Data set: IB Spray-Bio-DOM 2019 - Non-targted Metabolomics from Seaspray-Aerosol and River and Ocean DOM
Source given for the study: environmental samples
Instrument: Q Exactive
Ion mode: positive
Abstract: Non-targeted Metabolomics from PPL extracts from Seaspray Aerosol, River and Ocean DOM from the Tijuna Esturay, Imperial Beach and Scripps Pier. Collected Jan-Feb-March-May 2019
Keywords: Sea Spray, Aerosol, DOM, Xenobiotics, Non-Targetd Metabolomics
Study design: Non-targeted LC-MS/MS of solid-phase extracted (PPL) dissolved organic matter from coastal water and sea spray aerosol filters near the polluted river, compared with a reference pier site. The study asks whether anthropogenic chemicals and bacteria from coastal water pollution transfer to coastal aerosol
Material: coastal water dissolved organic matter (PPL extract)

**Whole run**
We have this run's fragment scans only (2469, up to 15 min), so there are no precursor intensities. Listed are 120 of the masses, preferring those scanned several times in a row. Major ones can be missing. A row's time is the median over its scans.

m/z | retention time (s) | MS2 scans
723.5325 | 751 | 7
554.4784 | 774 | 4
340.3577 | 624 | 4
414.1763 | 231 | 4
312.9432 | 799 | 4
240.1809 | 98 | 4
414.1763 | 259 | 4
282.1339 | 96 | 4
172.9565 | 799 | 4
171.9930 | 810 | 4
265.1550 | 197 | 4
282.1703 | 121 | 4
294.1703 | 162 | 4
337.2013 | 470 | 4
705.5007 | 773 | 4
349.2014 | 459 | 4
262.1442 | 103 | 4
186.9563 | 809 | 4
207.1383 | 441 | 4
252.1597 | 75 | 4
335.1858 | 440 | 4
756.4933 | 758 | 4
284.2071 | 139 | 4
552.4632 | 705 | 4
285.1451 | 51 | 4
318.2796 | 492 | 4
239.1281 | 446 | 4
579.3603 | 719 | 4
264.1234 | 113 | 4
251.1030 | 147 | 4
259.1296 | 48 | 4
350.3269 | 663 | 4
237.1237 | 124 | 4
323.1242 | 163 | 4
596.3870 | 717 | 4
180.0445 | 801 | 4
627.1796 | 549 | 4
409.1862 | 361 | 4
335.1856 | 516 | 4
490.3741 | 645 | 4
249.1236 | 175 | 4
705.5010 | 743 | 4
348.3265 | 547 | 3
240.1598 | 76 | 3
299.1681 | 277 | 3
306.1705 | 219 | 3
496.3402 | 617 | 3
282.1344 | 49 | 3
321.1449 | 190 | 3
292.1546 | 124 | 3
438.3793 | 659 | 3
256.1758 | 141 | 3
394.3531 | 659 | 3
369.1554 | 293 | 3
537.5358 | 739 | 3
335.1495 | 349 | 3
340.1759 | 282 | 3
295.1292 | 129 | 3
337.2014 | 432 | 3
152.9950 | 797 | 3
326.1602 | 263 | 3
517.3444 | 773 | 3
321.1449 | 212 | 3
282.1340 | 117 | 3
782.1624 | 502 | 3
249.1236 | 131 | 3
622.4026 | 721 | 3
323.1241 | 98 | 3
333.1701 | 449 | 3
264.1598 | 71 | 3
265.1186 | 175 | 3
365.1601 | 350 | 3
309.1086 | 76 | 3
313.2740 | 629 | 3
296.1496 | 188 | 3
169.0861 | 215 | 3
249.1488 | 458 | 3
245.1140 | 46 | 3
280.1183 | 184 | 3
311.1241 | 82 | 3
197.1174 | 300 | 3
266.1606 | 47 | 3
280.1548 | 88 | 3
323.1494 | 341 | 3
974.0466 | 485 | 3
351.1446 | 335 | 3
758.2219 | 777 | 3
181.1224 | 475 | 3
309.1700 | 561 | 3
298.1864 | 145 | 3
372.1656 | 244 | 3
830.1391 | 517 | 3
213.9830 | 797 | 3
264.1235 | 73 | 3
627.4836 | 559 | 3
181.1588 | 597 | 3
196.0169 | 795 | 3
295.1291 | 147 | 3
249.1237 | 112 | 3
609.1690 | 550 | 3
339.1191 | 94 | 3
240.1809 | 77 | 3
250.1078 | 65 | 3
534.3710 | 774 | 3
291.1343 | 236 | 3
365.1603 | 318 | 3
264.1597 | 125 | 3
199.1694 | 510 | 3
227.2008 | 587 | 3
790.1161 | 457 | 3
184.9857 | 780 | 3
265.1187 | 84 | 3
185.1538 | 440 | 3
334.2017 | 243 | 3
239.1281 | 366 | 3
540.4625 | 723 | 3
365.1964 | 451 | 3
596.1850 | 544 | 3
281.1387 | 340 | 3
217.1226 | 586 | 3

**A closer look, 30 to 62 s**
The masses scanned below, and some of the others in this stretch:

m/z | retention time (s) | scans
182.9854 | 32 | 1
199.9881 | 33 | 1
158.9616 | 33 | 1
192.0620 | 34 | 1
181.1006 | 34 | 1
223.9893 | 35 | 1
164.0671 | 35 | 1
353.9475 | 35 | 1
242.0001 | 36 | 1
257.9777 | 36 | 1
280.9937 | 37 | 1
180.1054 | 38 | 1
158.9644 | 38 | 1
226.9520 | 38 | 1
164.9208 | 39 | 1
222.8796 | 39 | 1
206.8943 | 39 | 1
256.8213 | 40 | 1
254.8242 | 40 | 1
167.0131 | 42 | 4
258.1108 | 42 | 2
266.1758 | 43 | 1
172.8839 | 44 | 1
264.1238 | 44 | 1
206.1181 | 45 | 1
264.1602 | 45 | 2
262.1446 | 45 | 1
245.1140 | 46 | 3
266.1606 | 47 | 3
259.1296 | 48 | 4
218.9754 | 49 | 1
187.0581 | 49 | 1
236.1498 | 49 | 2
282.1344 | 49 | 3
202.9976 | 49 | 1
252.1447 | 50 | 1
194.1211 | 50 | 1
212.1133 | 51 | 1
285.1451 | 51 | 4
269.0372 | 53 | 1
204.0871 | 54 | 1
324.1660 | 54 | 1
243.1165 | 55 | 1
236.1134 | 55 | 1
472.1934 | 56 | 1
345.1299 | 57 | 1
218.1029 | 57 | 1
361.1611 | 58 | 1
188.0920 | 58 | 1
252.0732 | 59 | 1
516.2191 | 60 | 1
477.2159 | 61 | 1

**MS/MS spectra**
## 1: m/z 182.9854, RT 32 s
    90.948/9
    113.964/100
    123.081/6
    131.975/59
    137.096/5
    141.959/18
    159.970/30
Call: Likely iron adduct ion: FeC5H7N2O2+. A better scan would help confirm this. Confidence 0.92.

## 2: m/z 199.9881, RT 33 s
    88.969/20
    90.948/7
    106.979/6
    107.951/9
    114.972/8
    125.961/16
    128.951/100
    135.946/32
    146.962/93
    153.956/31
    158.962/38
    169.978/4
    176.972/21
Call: Reads as inorganic or metal-containing ion. Confidence 0.80.

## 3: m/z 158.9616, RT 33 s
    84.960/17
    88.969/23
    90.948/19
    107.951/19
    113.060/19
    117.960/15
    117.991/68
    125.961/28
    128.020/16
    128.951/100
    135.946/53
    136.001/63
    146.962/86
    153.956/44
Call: Reads as salt cluster ion. Confidence 0.80.

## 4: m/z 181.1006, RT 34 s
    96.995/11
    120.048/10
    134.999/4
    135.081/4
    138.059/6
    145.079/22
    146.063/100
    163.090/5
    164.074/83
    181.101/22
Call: Likely formula C6H16N2O2S ([M+H]+, ion C6H17N2O2S+). Confidence 0.76.
Fragment ions: m/z 120.048 C4H10NOS+ | m/z 138.059 C4H12NO2S+ | m/z 145.079 C6H13N2S+ | m/z 146.063 C6H12NOS+ | m/z 163.090 C6H15N2OS+ | m/z 164.074 C6H14NO2S+ | m/z 181.101 precursor

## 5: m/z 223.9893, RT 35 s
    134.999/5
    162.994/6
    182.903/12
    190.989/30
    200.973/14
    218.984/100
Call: Reads as inorganic or metal-containing ion. Confidence 0.80.

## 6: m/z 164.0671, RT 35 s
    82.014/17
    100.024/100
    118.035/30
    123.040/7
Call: Likely magnesium adduct ion: MgC6H10N3O+. Confidence 0.56.

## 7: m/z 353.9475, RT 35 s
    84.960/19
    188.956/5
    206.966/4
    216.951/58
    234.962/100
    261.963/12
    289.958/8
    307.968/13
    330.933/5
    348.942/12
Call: Reads as inorganic or metal-containing ion. Confidence 0.80.

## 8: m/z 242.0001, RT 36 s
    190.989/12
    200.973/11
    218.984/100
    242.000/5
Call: Reads as inorganic or metal-containing ion. Confidence 0.80.

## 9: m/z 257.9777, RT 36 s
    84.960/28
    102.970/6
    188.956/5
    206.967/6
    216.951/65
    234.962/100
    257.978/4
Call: Reads as inorganic or metal-containing ion. Confidence 0.80.

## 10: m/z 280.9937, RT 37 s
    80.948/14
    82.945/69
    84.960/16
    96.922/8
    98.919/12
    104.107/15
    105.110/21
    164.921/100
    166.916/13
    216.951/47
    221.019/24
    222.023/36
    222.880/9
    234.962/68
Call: Reads as inorganic or metal-containing ion. Confidence 0.80.

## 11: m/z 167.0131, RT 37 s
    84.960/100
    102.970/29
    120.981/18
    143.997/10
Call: Reads as inorganic or metal-containing ion. Confidence 0.80.

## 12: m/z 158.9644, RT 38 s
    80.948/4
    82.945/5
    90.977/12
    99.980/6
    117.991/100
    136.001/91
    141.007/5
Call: Reads as salt cluster ion. A better scan would help confirm this. Confidence 0.73.

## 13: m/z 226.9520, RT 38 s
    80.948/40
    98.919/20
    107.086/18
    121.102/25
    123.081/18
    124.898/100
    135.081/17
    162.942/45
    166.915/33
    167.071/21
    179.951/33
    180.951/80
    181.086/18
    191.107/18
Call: Reads as salt cluster ion. A better scan would help confirm this. Confidence 0.78.

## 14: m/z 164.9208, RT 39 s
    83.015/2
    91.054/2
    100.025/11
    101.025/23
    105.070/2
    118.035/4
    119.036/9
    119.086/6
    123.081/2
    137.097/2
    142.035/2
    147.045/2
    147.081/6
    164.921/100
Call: No confident formula. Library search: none.

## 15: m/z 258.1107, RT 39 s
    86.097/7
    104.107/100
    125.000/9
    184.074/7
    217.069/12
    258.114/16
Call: By mass alone: 104.107 C5H14NO+, 86.097 C5H12N+. Ranked ion formulas (unconfirmed): C8H21NO6P+, score 0.34. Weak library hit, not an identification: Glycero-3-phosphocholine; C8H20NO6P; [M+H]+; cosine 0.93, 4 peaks.

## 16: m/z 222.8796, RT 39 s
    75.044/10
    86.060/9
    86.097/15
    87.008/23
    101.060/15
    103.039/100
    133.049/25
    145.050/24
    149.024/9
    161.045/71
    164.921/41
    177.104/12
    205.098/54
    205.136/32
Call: No confident formula. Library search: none.

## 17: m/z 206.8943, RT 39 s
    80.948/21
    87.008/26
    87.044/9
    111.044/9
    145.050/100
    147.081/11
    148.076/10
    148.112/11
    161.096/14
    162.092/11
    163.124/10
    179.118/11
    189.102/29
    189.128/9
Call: Likely salt cluster ion: CHO2Cl2Na4+. A better scan would help confirm this. Confidence 0.93.

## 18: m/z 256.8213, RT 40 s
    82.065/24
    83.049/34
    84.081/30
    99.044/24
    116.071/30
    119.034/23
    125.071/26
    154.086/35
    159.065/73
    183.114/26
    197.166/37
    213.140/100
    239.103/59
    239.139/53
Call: Reads as inorganic or metal-containing ion. A better scan would help confirm this. Confidence 0.78.

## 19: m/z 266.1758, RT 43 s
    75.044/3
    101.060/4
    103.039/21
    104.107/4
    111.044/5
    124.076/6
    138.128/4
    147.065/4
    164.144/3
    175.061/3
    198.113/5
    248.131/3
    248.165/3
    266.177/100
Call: Composition C15H24NO3+; not identified further. Confidence 0.99.
Fragment ions: m/z 75.044 C3H7O2+ | m/z 101.060 C5H9O2+ | m/z 103.039 C4H7O3+ | m/z 104.107 C5H14NO+ | m/z 111.044 C6H7O2+ | m/z 124.076 C7H10NO+ | m/z 138.128 C9H16N+ | m/z 164.144 C11H18N+ | m/z 198.113 C10H16NO3+ | m/z 248.165 C15H22NO2+ | m/z 266.177 precursor

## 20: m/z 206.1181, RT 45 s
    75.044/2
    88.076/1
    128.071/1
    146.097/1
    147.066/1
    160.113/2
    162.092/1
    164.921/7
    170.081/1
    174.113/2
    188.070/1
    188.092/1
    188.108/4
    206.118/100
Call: Composition C12H16NO2+; not identified further. A better scan would help confirm this.

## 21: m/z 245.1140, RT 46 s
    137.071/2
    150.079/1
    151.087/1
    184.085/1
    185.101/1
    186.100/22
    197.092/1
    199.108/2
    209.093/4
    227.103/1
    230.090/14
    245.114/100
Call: Likely Palythine, COC1=C(NCC(=O)O)CC(O)(CO)CC1=N (C10H16N2O5, [M+H]+). Confidence 0.79.
Fragment ions: m/z 137.071 C7H9N2O+ | m/z 151.087 C8H11N2O+ | m/z 197.092 C9H13N2O3+ | m/z 199.108 C9H15N2O3+ | m/z 209.093 C10H13N2O3+ | m/z 227.103 C10H15N2O4+ | m/z 230.090 C9H14N2O5+• | m/z 245.114 precursor
Candidates for C10H16N2O5 [M+H]+, with the chance of each: Palythine, COC1=C(NCC(=O)O)CC(O)(CO)CC1=N (0.79) | other (0.21)

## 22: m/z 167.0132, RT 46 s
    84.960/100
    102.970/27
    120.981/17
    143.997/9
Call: Reads as inorganic or metal-containing ion. Confidence 0.80.

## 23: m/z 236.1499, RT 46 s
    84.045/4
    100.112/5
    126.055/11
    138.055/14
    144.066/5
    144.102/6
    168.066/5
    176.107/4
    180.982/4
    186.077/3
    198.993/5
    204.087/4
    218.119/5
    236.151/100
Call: Best ion formula, uncertain: C10H22NO5+. This ion alone may not settle the call. Confidence 0.64.
Fragment ions: m/z 84.045 C4H6NO+ | m/z 100.112 C6H14N+ | m/z 126.055 C6H8NO2+ | m/z 138.055 C7H8NO2+ | m/z 144.102 C7H14NO2+ | m/z 236.151 precursor

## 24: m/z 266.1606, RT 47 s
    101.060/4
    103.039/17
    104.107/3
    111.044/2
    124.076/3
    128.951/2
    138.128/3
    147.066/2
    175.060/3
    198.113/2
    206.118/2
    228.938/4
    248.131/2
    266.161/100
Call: Neutral losses: C6H10O5 to 104.107. By mass alone: 147.066 C6H11O4+, 104.107 C5H14NO+, 103.039 C4H7O3+, 101.060 C5H9O2+. Ranked ion formulas (unconfirmed): C11H24NO6+, score 0.34. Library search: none.

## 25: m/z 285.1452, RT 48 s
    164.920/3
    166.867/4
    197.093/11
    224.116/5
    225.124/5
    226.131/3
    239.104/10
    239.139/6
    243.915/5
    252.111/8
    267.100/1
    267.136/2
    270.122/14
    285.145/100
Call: Likely Palythene, CC=CNC1=C(OC)C(=NCC(=O)O)CC(O)(CO)C1 (C13H20N2O5, [M+H]+). Confidence 0.73. Class: Carboxylic acids and derivatives.
Fragment ions: m/z 197.093 C9H13N2O3+ | m/z 224.116 C11H16N2O3+• | m/z 225.124 C11H17N2O3+ (*N=C1CC(O)(CO)CC(NC=CC)=C1OC) | m/z 226.131 C11H18N2O3+• | m/z 239.104 C11H15N2O4+ | m/z 239.139 C12H19N2O3+ | m/z 252.111 C12H16N2O4+• | m/z 270.122 C12H18N2O5+• | m/z 285.145 precursor
Candidates for C13H20N2O5 [M+H]+, with the chance of each: Palythene, CC=CNC1=C(OC)C(=NCC(=O)O)CC(O)(CO)C1 (0.73) | other (0.27)

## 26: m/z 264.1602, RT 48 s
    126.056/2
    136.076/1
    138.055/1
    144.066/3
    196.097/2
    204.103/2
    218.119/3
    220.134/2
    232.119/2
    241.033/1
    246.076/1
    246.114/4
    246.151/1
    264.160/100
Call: Best ion formula, uncertain: C15H22NO3+. A better scan would help confirm this. Confidence 0.79.
Fragment ions: m/z 126.056 C6H8NO2+ | m/z 136.076 C8H10NO+ | m/z 138.055 C7H8NO2+ | m/z 144.066 C6H10NO3+ | m/z 196.097 C10H14NO3+ | m/z 204.103 C12H14NO2+ | m/z 220.134 C13H18NO2+ | m/z 264.160 precursor

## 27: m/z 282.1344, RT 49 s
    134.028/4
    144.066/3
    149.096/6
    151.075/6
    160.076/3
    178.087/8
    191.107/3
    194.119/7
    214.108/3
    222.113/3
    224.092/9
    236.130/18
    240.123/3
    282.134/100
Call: Likely formula C14H19NO5 ([M+H]+, ion C14H20NO5+). Confidence 0.91. Class: Carboxylic acids and derivatives.
Fragment ions: m/z 144.066 C6H10NO3+ | m/z 149.096 C10H13O+ | m/z 151.075 C9H11O2+ | m/z 160.076 C10H10NO+ | m/z 178.087 C10H12NO2+ | m/z 191.107 C12H15O2+ | m/z 194.119 C11H16NO2+ | m/z 214.108 C10H16NO4+ | m/z 222.113 C12H16NO3+ | m/z 224.092 C11H14NO4+ | m/z 240.123 C12H18NO4+ | m/z 282.134 precursor
Candidates for C14H19NO5 [M+H]+, with the chance of each: CC(=O)CC(C)NC(Cc1ccc(O)c(O)c1)C(=O)O (0.19) | other (0.81)

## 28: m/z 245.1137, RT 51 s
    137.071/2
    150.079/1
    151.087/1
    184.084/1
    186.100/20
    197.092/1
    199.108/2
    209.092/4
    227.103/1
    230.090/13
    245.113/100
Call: Likely Palythine, COC1=C(NCC(=O)O)CC(O)(CO)CC1=N (C10H16N2O5, [M+H]+). Confidence 0.79. Class: Carboxylic acids and derivatives.
Fragment ions: m/z 137.071 C7H9N2O+ | m/z 151.087 C8H11N2O+ | m/z 197.092 C9H13N2O3+ | m/z 199.108 C9H15N2O3+ | m/z 209.092 C10H13N2O3+ | m/z 227.103 C10H15N2O4+ | m/z 230.090 C9H14N2O5+• | m/z 245.113 precursor
Candidates for C10H16N2O5 [M+H]+, with the chance of each: Palythine, COC1=C(NCC(=O)O)CC(O)(CO)CC1=N (0.79) | other (0.21)

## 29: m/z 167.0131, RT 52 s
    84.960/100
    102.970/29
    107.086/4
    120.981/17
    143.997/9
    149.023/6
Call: Reads as inorganic or metal-containing ion. Confidence 0.80.

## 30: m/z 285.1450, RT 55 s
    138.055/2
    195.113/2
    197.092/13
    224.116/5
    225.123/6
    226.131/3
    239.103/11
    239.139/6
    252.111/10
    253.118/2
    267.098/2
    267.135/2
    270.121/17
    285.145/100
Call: Likely Palythene, CC=CNC1=C(OC)C(=NCC(=O)O)CC(O)(CO)C1 (C13H20N2O5, [M+H]+). Confidence 0.76. Class: Carboxylic acids and derivatives.
Fragment ions: m/z 138.055 C7H8NO2+ | m/z 195.113 C10H15N2O2+ | m/z 197.092 C9H13N2O3+ | m/z 224.116 C11H16N2O3+• | m/z 225.123 C11H17N2O3+ (*N=C1CC(O)(CO)CC(NC=CC)=C1OC) | m/z 226.131 C11H18N2O3+• | m/z 239.103 C11H15N2O4+ | m/z 239.139 C12H19N2O3+ | m/z 252.111 C12H16N2O4+• | m/z 253.118 C12H17N2O4+ | m/z 270.121 C12H18N2O5+• | m/z 285.145 precursor
Candidates for C13H20N2O5 [M+H]+, with the chance of each: Palythene, CC=CNC1=C(OC)C(=NCC(=O)O)CC(O)(CO)C1 (0.76) | other (0.24)

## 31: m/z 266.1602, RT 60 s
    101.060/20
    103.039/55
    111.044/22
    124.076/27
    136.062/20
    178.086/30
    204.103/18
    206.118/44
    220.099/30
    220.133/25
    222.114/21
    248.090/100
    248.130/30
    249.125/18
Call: Likely magnesium adduct ion: MgC14H23N2Na+. Confidence 0.64.

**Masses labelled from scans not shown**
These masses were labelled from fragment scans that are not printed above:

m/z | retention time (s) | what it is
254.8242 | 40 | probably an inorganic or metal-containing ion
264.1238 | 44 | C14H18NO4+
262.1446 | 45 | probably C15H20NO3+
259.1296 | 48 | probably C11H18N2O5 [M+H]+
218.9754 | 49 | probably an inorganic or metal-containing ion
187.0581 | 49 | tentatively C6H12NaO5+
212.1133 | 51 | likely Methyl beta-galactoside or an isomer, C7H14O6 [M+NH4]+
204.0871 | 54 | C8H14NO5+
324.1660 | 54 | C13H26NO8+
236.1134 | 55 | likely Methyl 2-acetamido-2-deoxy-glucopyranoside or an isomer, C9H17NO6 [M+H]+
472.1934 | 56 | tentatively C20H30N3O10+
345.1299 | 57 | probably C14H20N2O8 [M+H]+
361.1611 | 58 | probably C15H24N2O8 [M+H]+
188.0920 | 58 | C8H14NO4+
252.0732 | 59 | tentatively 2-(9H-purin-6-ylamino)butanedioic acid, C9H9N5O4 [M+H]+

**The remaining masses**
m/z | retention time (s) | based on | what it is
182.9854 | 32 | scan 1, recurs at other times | probably an iron adduct ion (perhaps background, or a peak's tail)
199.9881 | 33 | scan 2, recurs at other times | probably an inorganic or metal-containing ion (perhaps background, or a peak's tail)
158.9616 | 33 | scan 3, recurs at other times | probably a salt cluster ion (perhaps background, or a peak's tail)
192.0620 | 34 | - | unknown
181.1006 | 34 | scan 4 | probably C6H16N2O2S [M+H]+
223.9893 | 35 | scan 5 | probably an inorganic or metal-containing ion
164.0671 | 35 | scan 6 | probably a magnesium adduct ion
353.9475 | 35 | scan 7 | probably an inorganic or metal-containing ion
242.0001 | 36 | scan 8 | probably an inorganic or metal-containing ion
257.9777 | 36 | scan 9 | probably an inorganic or metal-containing ion
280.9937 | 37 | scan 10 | probably an inorganic or metal-containing ion
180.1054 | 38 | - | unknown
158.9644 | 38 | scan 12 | probably a salt cluster ion
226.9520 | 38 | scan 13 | probably a salt cluster ion
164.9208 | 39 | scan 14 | unknown
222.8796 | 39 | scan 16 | unknown
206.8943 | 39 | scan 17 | probably a salt cluster ion
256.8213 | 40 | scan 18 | probably an inorganic or metal-containing ion
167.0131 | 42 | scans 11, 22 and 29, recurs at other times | probably an inorganic or metal-containing ion (perhaps background, or a peak's tail)
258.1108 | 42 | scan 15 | unknown
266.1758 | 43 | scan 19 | C15H24NO3+
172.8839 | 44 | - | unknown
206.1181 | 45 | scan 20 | probably C12H16NO2+
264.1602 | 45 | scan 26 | tentatively C15H22NO3+
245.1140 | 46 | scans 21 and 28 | likely Palythine, C10H16N2O5 [M+H]+
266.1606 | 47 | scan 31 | probably a magnesium adduct ion
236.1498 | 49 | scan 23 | tentatively C10H22NO5+
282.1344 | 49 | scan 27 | probably C14H19NO5 [M+H]+
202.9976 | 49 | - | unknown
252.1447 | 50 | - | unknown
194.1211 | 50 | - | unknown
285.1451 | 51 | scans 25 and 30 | likely Palythene, C13H20N2O5 [M+H]+
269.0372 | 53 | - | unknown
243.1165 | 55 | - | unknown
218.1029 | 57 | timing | probably [M+H-H2O]+ of the molecule that gives 236.1134 (likely Methyl 2-acetamido-2-deoxy-glucopyranoside or an isomer)
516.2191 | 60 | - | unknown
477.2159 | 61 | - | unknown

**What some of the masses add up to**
- At 55 s, 2 masses probably come from one molecule, likely Methyl 2-acetamido-2-deoxy-glucopyranoside or an isomer (C9H17NO6): 236.1134 [M+H]+ and 218.1029 [M+H-H2O]+.